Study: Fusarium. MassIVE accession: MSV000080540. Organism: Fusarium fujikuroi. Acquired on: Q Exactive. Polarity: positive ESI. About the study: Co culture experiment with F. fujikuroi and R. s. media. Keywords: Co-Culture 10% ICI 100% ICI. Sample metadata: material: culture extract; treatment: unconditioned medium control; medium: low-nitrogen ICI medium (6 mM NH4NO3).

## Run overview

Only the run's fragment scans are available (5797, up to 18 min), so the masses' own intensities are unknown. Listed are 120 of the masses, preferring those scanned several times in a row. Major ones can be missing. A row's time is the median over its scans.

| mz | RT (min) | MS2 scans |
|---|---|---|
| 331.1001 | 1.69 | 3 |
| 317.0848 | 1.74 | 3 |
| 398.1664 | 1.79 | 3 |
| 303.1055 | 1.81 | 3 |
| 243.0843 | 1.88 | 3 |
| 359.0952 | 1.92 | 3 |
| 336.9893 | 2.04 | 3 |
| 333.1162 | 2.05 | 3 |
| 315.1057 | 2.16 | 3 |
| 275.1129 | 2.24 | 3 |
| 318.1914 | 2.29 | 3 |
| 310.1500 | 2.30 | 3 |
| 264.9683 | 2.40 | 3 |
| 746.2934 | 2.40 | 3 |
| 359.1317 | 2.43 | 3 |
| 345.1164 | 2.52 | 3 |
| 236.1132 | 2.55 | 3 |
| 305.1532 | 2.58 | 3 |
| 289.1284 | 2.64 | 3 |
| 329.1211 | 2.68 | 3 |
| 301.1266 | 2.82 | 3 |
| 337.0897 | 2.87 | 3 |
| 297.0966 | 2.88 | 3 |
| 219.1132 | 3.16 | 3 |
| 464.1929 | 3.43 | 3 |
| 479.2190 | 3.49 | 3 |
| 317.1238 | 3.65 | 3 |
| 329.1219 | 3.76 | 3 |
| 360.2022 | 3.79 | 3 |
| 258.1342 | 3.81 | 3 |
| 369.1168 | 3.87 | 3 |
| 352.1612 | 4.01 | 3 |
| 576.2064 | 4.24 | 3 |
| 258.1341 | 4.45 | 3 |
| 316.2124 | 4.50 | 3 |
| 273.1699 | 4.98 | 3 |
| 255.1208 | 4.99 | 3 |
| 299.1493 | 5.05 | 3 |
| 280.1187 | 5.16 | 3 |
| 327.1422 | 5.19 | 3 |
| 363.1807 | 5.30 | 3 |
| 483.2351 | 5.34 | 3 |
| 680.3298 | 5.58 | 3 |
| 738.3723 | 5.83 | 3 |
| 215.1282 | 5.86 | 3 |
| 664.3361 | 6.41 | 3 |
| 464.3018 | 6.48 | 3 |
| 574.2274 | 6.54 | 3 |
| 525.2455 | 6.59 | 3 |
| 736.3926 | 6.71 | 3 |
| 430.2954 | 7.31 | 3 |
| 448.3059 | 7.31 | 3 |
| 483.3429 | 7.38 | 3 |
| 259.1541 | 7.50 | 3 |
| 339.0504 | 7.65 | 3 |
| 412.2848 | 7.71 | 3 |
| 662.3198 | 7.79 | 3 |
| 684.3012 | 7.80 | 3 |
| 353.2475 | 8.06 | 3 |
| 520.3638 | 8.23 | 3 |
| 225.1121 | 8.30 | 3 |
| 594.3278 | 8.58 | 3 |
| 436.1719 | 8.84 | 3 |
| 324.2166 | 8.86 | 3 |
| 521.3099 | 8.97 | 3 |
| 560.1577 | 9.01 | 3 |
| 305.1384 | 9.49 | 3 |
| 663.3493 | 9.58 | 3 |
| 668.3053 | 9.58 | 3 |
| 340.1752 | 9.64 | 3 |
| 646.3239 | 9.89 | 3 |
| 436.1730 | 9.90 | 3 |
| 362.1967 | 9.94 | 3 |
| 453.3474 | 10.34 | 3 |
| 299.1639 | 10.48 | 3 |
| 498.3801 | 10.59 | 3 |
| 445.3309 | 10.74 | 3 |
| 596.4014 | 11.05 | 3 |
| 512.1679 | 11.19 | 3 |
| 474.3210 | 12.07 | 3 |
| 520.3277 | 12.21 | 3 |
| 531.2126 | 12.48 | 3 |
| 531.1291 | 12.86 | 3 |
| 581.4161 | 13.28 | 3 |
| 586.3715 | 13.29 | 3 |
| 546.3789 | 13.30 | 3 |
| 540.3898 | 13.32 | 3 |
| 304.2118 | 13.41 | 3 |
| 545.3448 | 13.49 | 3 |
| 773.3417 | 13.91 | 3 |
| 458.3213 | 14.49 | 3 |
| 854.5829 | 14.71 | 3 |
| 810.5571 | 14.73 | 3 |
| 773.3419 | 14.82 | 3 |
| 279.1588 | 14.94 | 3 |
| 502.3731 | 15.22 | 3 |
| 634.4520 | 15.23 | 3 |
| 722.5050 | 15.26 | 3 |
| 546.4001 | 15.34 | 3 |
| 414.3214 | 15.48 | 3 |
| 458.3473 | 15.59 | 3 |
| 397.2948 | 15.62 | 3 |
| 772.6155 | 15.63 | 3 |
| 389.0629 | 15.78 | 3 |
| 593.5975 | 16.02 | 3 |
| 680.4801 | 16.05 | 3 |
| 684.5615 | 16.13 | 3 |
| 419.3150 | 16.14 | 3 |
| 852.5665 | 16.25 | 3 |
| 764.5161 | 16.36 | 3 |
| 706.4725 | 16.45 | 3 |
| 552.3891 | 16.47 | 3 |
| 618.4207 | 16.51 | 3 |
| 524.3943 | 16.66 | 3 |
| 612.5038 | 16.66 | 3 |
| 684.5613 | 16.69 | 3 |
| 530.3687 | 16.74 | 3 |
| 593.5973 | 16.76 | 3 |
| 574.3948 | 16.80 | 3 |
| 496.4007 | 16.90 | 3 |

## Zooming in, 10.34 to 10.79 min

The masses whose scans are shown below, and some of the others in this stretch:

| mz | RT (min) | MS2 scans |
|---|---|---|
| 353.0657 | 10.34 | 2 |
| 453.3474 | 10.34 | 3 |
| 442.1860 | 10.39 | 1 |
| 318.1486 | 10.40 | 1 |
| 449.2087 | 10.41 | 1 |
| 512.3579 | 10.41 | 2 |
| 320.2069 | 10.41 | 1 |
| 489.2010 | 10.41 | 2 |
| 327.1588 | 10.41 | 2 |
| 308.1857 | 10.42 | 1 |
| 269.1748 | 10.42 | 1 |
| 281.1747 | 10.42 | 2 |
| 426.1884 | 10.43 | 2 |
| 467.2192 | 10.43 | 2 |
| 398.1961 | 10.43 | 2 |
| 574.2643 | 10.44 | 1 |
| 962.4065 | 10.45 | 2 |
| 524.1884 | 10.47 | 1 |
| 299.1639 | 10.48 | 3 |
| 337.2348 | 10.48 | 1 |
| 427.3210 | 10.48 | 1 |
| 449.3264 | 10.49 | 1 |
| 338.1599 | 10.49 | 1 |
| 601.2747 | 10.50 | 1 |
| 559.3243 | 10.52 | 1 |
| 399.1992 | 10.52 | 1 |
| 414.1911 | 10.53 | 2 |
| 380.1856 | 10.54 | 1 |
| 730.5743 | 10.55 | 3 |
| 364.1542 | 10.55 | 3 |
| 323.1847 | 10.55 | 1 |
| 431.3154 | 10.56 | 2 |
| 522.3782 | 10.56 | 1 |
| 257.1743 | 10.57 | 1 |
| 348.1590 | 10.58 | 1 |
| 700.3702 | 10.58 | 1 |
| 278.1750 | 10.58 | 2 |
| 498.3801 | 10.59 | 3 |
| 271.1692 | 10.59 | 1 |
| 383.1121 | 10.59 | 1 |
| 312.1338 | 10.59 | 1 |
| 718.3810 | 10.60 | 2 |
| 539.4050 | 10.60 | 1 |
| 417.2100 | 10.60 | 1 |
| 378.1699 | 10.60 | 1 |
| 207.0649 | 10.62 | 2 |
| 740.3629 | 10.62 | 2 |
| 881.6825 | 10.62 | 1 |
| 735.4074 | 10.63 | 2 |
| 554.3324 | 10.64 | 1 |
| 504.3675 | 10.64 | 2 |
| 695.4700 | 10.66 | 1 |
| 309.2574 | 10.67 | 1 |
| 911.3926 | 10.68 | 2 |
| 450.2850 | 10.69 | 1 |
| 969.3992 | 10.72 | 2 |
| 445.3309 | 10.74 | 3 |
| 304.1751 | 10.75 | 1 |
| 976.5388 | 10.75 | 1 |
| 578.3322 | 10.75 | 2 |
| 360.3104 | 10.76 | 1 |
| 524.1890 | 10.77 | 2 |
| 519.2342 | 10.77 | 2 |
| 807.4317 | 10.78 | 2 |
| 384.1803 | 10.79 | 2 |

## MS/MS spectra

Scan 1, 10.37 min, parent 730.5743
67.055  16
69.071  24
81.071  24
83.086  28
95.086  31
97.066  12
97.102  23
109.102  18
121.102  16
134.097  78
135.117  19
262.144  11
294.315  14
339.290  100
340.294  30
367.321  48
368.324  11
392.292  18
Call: Ion formula C41H81NO7P+; adduct and structure open. Estimated probability 0.99.
Annotated peaks: m/z 67.055 C5H7+; m/z 69.071 C5H9+; m/z 81.071 C6H9+; m/z 83.086 C6H11+; m/z 95.086 C7H11+; m/z 97.066 C6H9O+; m/z 97.102 C7H13+; m/z 109.102 C8H13+; m/z 121.102 C9H13+; m/z 134.097 C9H12N+; m/z 135.117 C10H15+; m/z 262.144 C15H20NO3+; m/z 294.315 C20H40N+; m/z 339.290 C21H39O3+; m/z 367.321 C23H43O3+; m/z 392.292 C20H43NO4P+

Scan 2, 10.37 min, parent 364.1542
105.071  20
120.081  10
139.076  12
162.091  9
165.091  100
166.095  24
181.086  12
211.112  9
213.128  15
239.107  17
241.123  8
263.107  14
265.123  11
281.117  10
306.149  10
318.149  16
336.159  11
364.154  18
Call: Tentative composition C22H22NO4+. Estimated probability 0.65.
Annotated peaks: m/z 105.071 C8H9+; m/z 120.081 C8H10N+; m/z 139.076 C8H11O2+; m/z 162.091 C10H12NO+; m/z 165.091 C10H13O2+; m/z 181.086 C10H13O3+; m/z 211.112 C15H15O+; m/z 213.128 C15H17O+; m/z 239.107 C16H15O2+; m/z 241.123 C16H17O2+; m/z 263.107 C18H15O2+; m/z 265.123 C18H17O2+ (loss of C4H5NO2); m/z 281.117 C18H17O3+ (loss of C4H5NO); m/z 306.149 C20H20NO2+ (loss of C2H2O2); m/z 318.149 C21H20NO2+ (loss of CH2O2); m/z 336.159 C21H22NO3+ (loss of CO); m/z 364.154 C22H22NO4+ precursor

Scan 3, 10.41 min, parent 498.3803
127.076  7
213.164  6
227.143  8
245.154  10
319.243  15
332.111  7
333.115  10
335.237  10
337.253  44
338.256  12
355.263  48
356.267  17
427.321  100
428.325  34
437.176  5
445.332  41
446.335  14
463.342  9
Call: Likely CCC(O)COC(=O)CCC(C)C1CCC2C3C(O)CC4CC(O)CCC4(C)C3CC(O)C12C or a close isomer (C28H48O6, [M+NH4]+).

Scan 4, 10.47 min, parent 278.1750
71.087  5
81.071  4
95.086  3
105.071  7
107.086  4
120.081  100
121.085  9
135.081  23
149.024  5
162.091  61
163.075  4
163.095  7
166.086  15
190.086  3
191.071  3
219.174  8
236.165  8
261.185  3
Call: C16H24NO3+; most likely C16H23NO3 as [M+H]+. No structure assigned. Estimated probability 0.99.
Annotated peaks: m/z 71.087 C5H11+; m/z 105.071 C8H9+; m/z 107.086 C8H11+; m/z 120.081 C8H10N+; m/z 135.081 C9H11O+; m/z 149.024 C8H5O3+; m/z 162.091 C10H12NO+; m/z 163.075 C10H11O2+; m/z 166.086 C9H12NO2+; m/z 219.174 C15H23O+ (loss of CHNO2); m/z 236.165 C14H22NO2+ (loss of C2H2O)

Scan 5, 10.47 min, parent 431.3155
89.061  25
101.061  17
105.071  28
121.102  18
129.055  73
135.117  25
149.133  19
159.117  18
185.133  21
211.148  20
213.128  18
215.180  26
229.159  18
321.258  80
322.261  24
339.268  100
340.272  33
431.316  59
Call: Low-mass fragments fit 159.117 C12H15+, 149.133 C11H17+, 135.117 C10H15+, 121.102 C9H13+, 105.071 C8H9+, 101.061 C5H9O2+, 89.061 C4H9O2+. Possible markers: 89.061 (polyethylene glycol unit). No formula scored well. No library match.

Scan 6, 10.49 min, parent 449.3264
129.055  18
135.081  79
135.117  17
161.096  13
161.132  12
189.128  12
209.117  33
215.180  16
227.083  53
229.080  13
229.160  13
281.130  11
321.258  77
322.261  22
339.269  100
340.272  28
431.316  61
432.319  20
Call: Tentative composition C27H45O5+. Estimated probability 0.79.
Annotated peaks: m/z 129.055 C6H9O3+; m/z 135.081 C9H11O+; m/z 135.117 C10H15+; m/z 161.096 C11H13O+; m/z 161.132 C12H17+; m/z 189.128 C13H17O+; m/z 209.117 C12H17O3+; m/z 215.180 C16H23+; m/z 229.160 C16H21O+; m/z 321.258 C24H33+; m/z 339.269 C24H35O+; m/z 431.316 C27H43O4+ (loss of H2O)

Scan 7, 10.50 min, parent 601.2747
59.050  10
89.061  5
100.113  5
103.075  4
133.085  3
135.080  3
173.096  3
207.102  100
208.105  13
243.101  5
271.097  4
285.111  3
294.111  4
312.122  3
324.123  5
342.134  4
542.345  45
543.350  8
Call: Low-mass fragments fit 100.113 C6H14N+, 89.061 C4H9O2+, 59.050 C3H7O+. No formula scored well. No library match.

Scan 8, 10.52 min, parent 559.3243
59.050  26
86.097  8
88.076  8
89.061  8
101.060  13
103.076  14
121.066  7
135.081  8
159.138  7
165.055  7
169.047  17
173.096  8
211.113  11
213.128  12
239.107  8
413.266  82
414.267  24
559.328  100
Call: Tentative composition C30H48NaO8+. Estimated probability 0.63.
Annotated peaks: m/z 59.050 C3H7O+; m/z 101.060 C5H9O2+; m/z 103.076 C5H11O2+; m/z 121.066 C8H9O+; m/z 135.081 C9H11O+; m/z 159.138 C9H19O2+; m/z 165.055 C9H9O3+; m/z 169.047 C6H10NaO4+; m/z 173.096 C12H13O+; m/z 211.113 C15H15O+; m/z 213.128 C15H17O+; m/z 239.107 C16H15O2+; m/z 413.266 C24H38NaO4+; m/z 559.328 C30H48NaO8+ precursor

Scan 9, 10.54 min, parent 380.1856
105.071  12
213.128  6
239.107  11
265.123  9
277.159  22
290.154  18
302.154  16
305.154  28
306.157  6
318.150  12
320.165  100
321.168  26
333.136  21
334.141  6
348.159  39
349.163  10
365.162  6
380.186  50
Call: Tentative composition C23H26NO4+. Estimated probability 0.82.
Annotated peaks: m/z 105.071 C8H9+; m/z 213.128 C15H17O+; m/z 239.107 C16H15O2+; m/z 265.123 C18H17O2+; m/z 277.159 C20H21O+; m/z 290.154 C20H20NO+ (loss of C3H6O3); m/z 302.154 C21H20NO+ (loss of C2H6O3); m/z 305.154 C21H21O2+ (loss of C2H5NO2); m/z 318.150 C21H20NO2+ (loss of C2H6O2); m/z 320.165 C21H22NO2+ (loss of C2H4O2); m/z 333.136 C21H19NO3+•; m/z 348.159 C22H22NO3+ (loss of CH4O); m/z 380.186 C23H26NO4+ precursor

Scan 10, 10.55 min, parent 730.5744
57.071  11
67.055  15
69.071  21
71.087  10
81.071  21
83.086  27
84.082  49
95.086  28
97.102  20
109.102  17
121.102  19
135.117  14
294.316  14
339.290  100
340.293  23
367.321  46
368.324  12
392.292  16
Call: Ion formula C41H81NO7P+; adduct and structure open. Estimated probability 1.00.
Annotated peaks: m/z 57.071 C4H9+; m/z 67.055 C5H7+; m/z 69.071 C5H9+; m/z 71.087 C5H11+; m/z 81.071 C6H9+; m/z 83.086 C6H11+; m/z 84.082 C5H10N+; m/z 95.086 C7H11+; m/z 97.102 C7H13+; m/z 109.102 C8H13+; m/z 121.102 C9H13+; m/z 135.117 C10H15+; m/z 294.316 C20H40N+; m/z 339.290 C21H39O3+; m/z 367.321 C23H43O3+; m/z 392.292 C20H43NO4P+

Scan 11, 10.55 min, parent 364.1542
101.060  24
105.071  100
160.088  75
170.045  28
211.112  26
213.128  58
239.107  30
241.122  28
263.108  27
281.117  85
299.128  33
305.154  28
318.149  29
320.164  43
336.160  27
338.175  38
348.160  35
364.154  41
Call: Ion formula C22H22NO4+; adduct and structure open. Estimated probability 0.98.
Annotated peaks: m/z 101.060 C5H9O2+; m/z 105.071 C8H9+; m/z 160.088 C11H12O+•; m/z 170.045 C7H8NO4+; m/z 211.112 C15H15O+; m/z 213.128 C15H17O+; m/z 239.107 C16H15O2+; m/z 241.122 C16H17O2+; m/z 263.108 C18H15O2+; m/z 281.117 C18H17O3+ (loss of C4H5NO); m/z 299.128 C18H19O4+ (loss of C4H3N); m/z 305.154 C21H21O2+ (loss of CHNO2); m/z 318.149 C21H20NO2+ (loss of CH2O2); m/z 320.164 C21H22NO2+ (loss of CO2); m/z 336.160 C21H22NO3+ (loss of CO); m/z 364.154 C22H22NO4+ precursor

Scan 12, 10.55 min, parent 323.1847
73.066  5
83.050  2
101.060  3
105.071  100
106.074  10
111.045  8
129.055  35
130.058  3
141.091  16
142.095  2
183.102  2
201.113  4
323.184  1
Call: C18H27O5+; most likely C18H26O5 as [M+H]+. No structure assigned. Estimated probability 0.98.
Annotated peaks: m/z 73.066 C4H9O+; m/z 105.071 C8H9+; m/z 111.045 C6H7O2+; m/z 129.055 C6H9O3+; m/z 141.091 C8H13O2+; m/z 201.113 C10H17O4+; m/z 323.184 C18H27O5+ precursor

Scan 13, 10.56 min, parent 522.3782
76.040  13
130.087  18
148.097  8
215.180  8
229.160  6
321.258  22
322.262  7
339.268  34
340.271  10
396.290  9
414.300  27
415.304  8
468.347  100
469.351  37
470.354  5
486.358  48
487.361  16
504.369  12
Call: C30H52NO6+; most likely C30H51NO6 as [M+H]+. No structure assigned. Estimated probability 0.99. Class: Steroids and steroid derivatives.
Annotated peaks: m/z 76.040 C2H6NO2+; m/z 130.087 C6H12NO2+; m/z 148.097 C6H14NO3+; m/z 215.180 C16H23+; m/z 229.160 C16H21O+; m/z 468.347 C30H46NO3+ (loss of 3 H2O); m/z 486.358 C30H48NO4+ (loss of 2 H2O); m/z 504.369 C30H50NO5+ (loss of H2O)

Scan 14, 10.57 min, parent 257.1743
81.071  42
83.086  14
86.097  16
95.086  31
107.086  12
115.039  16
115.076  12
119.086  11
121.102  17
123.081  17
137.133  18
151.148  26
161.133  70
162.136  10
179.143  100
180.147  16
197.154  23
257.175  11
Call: Neutral losses: C2H4O2 to 197.154. Low-mass fragments fit 151.148 C11H19+, 137.133 C10H17+, 121.102 C9H13+, 115.039 C5H7O3+, 107.086 C8H11+, 95.086 C7H11+, 86.097 C5H12N+, 83.086 C6H11+, 81.071 C6H9+. Possible markers: 86.097 (leucine or isoleucine immonium). No formula scored well. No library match.

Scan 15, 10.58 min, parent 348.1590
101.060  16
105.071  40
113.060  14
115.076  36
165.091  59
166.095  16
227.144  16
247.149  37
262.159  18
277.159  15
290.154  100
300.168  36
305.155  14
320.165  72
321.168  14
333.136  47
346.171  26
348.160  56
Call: Tentative composition C22H22NO3+. Another ion of the same compound would help confirm this. Estimated probability 0.80.
Annotated peaks: m/z 101.060 C5H9O2+; m/z 105.071 C8H9+; m/z 113.060 C6H9O2+; m/z 115.076 C6H11O2+; m/z 165.091 C10H13O2+; m/z 227.144 C16H19O+; m/z 247.149 C19H19+; m/z 262.159 C19H20N+ (loss of C3H2O3); m/z 277.159 C20H21O+ (loss of C2HNO2); m/z 290.154 C20H20NO+ (loss of C2H2O2); m/z 305.155 C21H21O2+ (loss of HNCO); m/z 320.165 C21H22NO2+ (loss of CO); m/z 333.136 C21H19NO3+•; m/z 348.160 C22H22NO3+ precursor

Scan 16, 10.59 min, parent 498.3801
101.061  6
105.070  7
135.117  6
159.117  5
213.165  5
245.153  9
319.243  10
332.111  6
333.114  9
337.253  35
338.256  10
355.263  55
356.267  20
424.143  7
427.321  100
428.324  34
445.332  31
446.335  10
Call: Likely CCC(O)COC(=O)CCC(C)C1CCC2C3C(O)CC4CC(O)CCC4(C)C3CC(O)C12C or a close isomer (C28H48O6, [M+NH4]+).

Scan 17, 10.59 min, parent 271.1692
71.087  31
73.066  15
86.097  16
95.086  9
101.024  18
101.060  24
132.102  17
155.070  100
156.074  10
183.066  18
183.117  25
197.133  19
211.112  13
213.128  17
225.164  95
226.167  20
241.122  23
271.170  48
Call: Neutral losses: CH2O2 to 225.164. Low-mass fragments fit 101.060 C5H9O2+, 95.086 C7H11+, 86.097 C5H12N+, 73.066 C4H9O+, 71.087 C5H11+. Possible markers: 86.097 (leucine or isoleucine immonium). No formula scored well. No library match.

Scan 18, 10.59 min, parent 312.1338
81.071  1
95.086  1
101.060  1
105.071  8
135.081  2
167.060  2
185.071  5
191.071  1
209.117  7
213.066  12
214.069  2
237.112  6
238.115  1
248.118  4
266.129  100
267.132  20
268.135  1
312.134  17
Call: C17H18N3O3+; most likely C17H17N3O3 as [M+H]+. No structure assigned. Estimated probability 0.95.
Candidates for C17H17N3O3 [M+H]+, with the chance of each: CC(C)C(NC(=O)c1cc2c(cn1)[nH]c1ccccc12)C(=O)O, p=0.31; CC(C)C(NC(=O)c1nccc2c1[nH]c1ccccc12)C(=O)O (in silico), p=0.09; something else, p=0.60
Annotated peaks: m/z 105.071 C8H9+; m/z 185.071 C11H9N2O+; m/z 213.066 C12H9N2O2+ (loss of C5H9NO); m/z 266.129 C16H16N3O+ (loss of CH2O2); m/z 312.134 C17H18N3O3+ precursor

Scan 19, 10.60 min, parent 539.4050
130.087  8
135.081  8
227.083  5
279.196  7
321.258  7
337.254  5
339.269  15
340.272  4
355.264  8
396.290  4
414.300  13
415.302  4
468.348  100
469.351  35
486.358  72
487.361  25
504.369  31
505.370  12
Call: Appears at about the same time as scan 13, and together they fit one molecule, C30H51NO6, as [M+H]+ there and [M+NH4]+ here. So this ion is probably C30H55N2O6+.
Annotated peaks: m/z 130.087 C6H12NO2+; m/z 135.081 C9H11O+; m/z 227.083 C13H11N2O2+; m/z 279.196 C17H27O3+; m/z 468.348 C30H46NO3+; m/z 486.358 C30H48NO4+ (loss of 2 H2O + NH3); m/z 504.369 C30H50NO5+ (loss of H2O + NH3)

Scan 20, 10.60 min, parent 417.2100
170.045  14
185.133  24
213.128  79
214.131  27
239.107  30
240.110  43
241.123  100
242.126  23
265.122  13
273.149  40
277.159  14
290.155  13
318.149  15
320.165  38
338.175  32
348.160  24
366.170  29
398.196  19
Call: Probably not a sample metabolite as such: calcium adduct ion, CaC18H37N2O4S+. Estimated probability 0.62.

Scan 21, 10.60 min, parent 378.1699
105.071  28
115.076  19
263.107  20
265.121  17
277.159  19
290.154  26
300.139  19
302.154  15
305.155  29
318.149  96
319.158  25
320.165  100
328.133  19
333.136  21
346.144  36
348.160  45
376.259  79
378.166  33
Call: Tentative composition C23H24NO4+. Estimated probability 0.65.
Annotated peaks: m/z 105.071 C8H9+; m/z 115.076 C6H11O2+; m/z 263.107 C18H15O2+; m/z 277.159 C20H21O+; m/z 290.154 C20H20NO+ (loss of C3H4O3); m/z 300.139 C21H18NO+ (loss of C2H6O3); m/z 302.154 C21H20NO+ (loss of C2H4O3); m/z 305.155 C21H21O2+ (loss of C2H3NO2); m/z 318.149 C21H20NO2+ (loss of C2H4O2); m/z 319.158 C21H21NO2+•; m/z 320.165 C21H22NO2+ (loss of C2H2O2); m/z 328.133 C22H18NO2+; m/z 333.136 C21H19NO3+•; m/z 346.144 C22H20NO3+ (loss of CH4O); m/z 348.160 C22H22NO3+ (loss of CH2O)

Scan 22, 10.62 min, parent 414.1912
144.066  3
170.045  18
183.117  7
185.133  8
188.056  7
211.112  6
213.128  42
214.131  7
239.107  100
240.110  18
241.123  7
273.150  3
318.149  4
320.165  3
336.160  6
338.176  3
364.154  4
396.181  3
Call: C23H28NO6+; most likely C23H27NO6 as [M+H]+. No structure assigned. Estimated probability 0.95.
Annotated peaks: m/z 170.045 C7H8NO4+; m/z 183.117 C14H15+; m/z 185.133 C14H17+; m/z 188.056 C7H10NO5+; m/z 211.112 C15H15O+; m/z 213.128 C15H17O+; m/z 239.107 C16H15O2+; m/z 241.123 C16H17O2+; m/z 336.160 C21H22NO3+ (loss of C2H6O3)

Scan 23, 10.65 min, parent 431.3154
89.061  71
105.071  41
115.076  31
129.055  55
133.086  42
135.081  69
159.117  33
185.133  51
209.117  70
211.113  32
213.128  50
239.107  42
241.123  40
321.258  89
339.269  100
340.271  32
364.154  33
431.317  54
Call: C27H43O4+; most likely C27H42O4 as [M+H]+. No structure assigned. Estimated probability 0.77.
Candidates for C27H42O4 [M+H]+, with the chance of each: COC(=O)CCC(C)C1CCC2C3CCC4CC(OC(C)=O)CCC4(C)C3C=CC12C, p=0.18; something else, p=0.82
Annotated peaks: m/z 105.071 C8H9+; m/z 115.076 C6H11O2+; m/z 129.055 C6H9O3+; m/z 135.081 C9H11O+; m/z 159.117 C12H15+; m/z 185.133 C14H17+; m/z 209.117 C12H17O3+; m/z 211.113 C15H15O+; m/z 213.128 C15H17O+; m/z 321.258 C24H33+; m/z 339.269 C24H35O+ (loss of C3H8O3); m/z 431.317 C27H43O4+ precursor

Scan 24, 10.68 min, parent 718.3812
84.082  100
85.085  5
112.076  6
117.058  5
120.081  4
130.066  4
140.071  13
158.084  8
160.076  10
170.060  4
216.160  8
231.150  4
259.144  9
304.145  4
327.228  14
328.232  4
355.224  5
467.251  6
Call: Low-mass fragments fit 112.076 C6H10NO+, 84.082 C5H10N+. Possible markers: 84.082 (lysine or pipecolate immonium). No formula scored well. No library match.

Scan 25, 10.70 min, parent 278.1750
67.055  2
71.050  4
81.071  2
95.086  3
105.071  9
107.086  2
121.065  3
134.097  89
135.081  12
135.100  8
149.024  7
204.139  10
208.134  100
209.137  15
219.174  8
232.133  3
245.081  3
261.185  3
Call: C16H24NO3+; most likely C16H23NO3 as [M+H]+. No structure assigned. Estimated probability 0.97. Class: Carboxylic acids and derivatives.
Annotated peaks: m/z 105.071 C8H9+; m/z 134.097 C9H12N+; m/z 135.081 C9H11O+; m/z 149.024 C8H5O3+; m/z 204.139 C13H18NO+ (loss of C3H6O2); m/z 208.134 C12H18NO2+ (loss of C4H6O); m/z 219.174 C15H23O+ (loss of CHNO2)

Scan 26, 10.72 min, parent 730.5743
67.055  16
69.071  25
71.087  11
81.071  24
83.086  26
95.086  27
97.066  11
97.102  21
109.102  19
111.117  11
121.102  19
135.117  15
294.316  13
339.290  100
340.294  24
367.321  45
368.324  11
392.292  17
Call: Ion formula C41H81NO7P+; adduct and structure open. Estimated probability 1.00. Class: Glycerophospholipids.
Annotated peaks: m/z 67.055 C5H7+; m/z 69.071 C5H9+; m/z 71.087 C5H11+; m/z 81.071 C6H9+; m/z 83.086 C6H11+; m/z 95.086 C7H11+; m/z 97.066 C6H9O+; m/z 97.102 C7H13+; m/z 109.102 C8H13+; m/z 111.117 C8H15+; m/z 121.102 C9H13+; m/z 135.117 C10H15+; m/z 294.316 C20H40N+; m/z 339.290 C21H39O3+; m/z 367.321 C23H43O3+; m/z 392.292 C20H43NO4P+

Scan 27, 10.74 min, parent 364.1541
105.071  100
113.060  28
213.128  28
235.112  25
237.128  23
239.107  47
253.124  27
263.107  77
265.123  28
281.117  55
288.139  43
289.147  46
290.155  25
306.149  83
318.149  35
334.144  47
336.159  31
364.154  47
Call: Ion formula C22H22NO4+; adduct and structure open. Estimated probability 0.99.
Annotated peaks: m/z 105.071 C8H9+; m/z 113.060 C6H9O2+; m/z 213.128 C15H17O+; m/z 235.112 C17H15O+; m/z 237.128 C17H17O+; m/z 239.107 C16H15O2+; m/z 253.124 C17H17O2+; m/z 263.107 C18H15O2+; m/z 265.123 C18H17O2+ (loss of C4H5NO2); m/z 281.117 C18H17O3+ (loss of C4H5NO); m/z 288.139 C20H18NO+ (loss of C2H4O3); m/z 289.147 C20H19NO+•; m/z 290.155 C20H20NO+ (loss of C2H2O3); m/z 306.149 C20H20NO2+ (loss of C2H2O2); m/z 318.149 C21H20NO2+ (loss of CH2O2); m/z 334.144 C21H20NO3+ (loss of CH2O); m/z 336.159 C21H22NO3+ (loss of CO); m/z 364.154 C22H22NO4+ precursor

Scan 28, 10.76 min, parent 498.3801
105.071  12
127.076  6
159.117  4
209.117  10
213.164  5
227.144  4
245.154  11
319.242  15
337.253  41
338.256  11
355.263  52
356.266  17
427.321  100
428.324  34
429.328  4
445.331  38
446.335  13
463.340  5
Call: Likely CCC(O)COC(=O)CCC(C)C1CCC2C3C(O)CC4CC(O)CCC4(C)C3CC(O)C12C or a close isomer (C28H48O6, [M+NH4]+).

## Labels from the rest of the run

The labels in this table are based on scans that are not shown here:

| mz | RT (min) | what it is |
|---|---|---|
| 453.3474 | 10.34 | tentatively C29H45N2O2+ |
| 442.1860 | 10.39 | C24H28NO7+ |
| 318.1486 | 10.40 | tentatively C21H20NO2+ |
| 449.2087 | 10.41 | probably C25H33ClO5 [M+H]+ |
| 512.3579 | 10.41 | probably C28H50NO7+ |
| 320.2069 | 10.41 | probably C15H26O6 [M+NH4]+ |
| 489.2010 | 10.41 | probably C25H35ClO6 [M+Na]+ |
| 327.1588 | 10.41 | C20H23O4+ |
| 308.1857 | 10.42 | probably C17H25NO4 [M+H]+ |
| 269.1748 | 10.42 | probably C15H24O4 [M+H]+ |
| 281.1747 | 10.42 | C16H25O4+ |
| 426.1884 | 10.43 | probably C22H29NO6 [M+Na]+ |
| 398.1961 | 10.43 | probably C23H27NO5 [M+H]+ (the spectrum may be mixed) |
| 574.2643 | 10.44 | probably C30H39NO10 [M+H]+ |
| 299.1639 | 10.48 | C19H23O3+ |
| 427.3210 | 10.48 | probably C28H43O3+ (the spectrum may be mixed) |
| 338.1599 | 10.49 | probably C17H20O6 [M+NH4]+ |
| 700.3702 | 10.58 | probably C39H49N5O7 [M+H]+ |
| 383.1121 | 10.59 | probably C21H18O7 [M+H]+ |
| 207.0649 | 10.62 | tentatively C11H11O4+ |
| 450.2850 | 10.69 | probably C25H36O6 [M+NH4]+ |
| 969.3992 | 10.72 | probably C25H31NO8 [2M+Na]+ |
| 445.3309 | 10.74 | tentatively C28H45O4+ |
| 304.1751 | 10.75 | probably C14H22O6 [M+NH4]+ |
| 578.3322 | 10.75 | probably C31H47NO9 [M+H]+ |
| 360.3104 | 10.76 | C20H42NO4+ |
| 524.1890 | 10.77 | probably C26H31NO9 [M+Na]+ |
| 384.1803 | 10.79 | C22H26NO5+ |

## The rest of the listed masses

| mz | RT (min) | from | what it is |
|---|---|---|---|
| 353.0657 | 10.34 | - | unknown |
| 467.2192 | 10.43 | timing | probably [M+H]+ of the molecule that gives 489.2010 (C25H35ClO6) |
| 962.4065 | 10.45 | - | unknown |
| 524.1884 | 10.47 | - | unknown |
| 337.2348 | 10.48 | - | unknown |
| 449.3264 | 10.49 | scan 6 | tentatively C27H45O5+ |
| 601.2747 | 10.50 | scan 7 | unknown |
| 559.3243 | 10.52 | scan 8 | tentatively C30H48NaO8+ |
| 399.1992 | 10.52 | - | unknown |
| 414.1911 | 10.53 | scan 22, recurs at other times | probably C23H27NO6 [M+H]+ (perhaps background, or a peak's tail) |
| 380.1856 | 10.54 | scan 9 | tentatively C23H26NO4+ |
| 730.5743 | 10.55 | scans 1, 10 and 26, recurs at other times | C41H81NO7P+ (perhaps background, or a peak's tail) |
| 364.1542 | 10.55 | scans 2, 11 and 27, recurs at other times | tentatively C22H22NO4+ (perhaps background, or a peak's tail) |
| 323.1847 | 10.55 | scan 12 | probably C18H26O5 [M+H]+ |
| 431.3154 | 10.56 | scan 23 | probably C27H42O4 [M+H]+ |
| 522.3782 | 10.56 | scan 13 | probably C30H51NO6 [M+H]+ |
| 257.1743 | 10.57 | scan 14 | unknown |
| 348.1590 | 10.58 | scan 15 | tentatively C22H22NO3+ |
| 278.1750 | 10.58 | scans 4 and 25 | probably C16H23NO3 [M+H]+ |
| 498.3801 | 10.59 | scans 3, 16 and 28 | likely CCC(O)COC(=O)CCC(C)C1CCC2C3C(O)CC4CC(O)CCC4(C)C3CC(O)C12C or an isomer, C28H48O6 [M+NH4]+ |
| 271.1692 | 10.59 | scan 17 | unknown |
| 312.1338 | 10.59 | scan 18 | probably C17H17N3O3 [M+H]+ |
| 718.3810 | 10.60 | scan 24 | unknown |
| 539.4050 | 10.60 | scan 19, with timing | probably [M+NH4]+ of the molecule that gives 522.3782 (C30H51NO6) |
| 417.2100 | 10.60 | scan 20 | probably a calcium adduct ion |
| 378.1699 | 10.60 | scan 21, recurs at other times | tentatively C23H24NO4+ (perhaps background, or a peak's tail) |
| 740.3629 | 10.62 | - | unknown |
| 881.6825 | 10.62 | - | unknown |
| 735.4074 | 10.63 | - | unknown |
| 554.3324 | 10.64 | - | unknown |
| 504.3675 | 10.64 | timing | probably [M+H-H2O]+ of the molecule that gives 522.3782 (C30H51NO6) |
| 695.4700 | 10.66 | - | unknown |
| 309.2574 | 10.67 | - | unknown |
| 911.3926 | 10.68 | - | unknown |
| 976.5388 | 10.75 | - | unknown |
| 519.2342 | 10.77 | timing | probably [M+NH4]+ of the molecule that gives 524.1890 (C26H31NO9) |
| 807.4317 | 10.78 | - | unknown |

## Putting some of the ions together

- At 10.41 min, 2 masses probably come from one molecule, C25H35ClO6: 489.2010 [M+Na]+ and 467.2192 [M+H]+.
- At 10.56 min, 3 masses probably come from one molecule, C30H51NO6: 522.3782 [M+H]+, 539.4050 [M+NH4]+ and 504.3675 [M+H-H2O]+.
- At 10.77 min, 2 masses probably come from one molecule, C26H31NO9: 524.1890 [M+Na]+ and 519.2342 [M+NH4]+.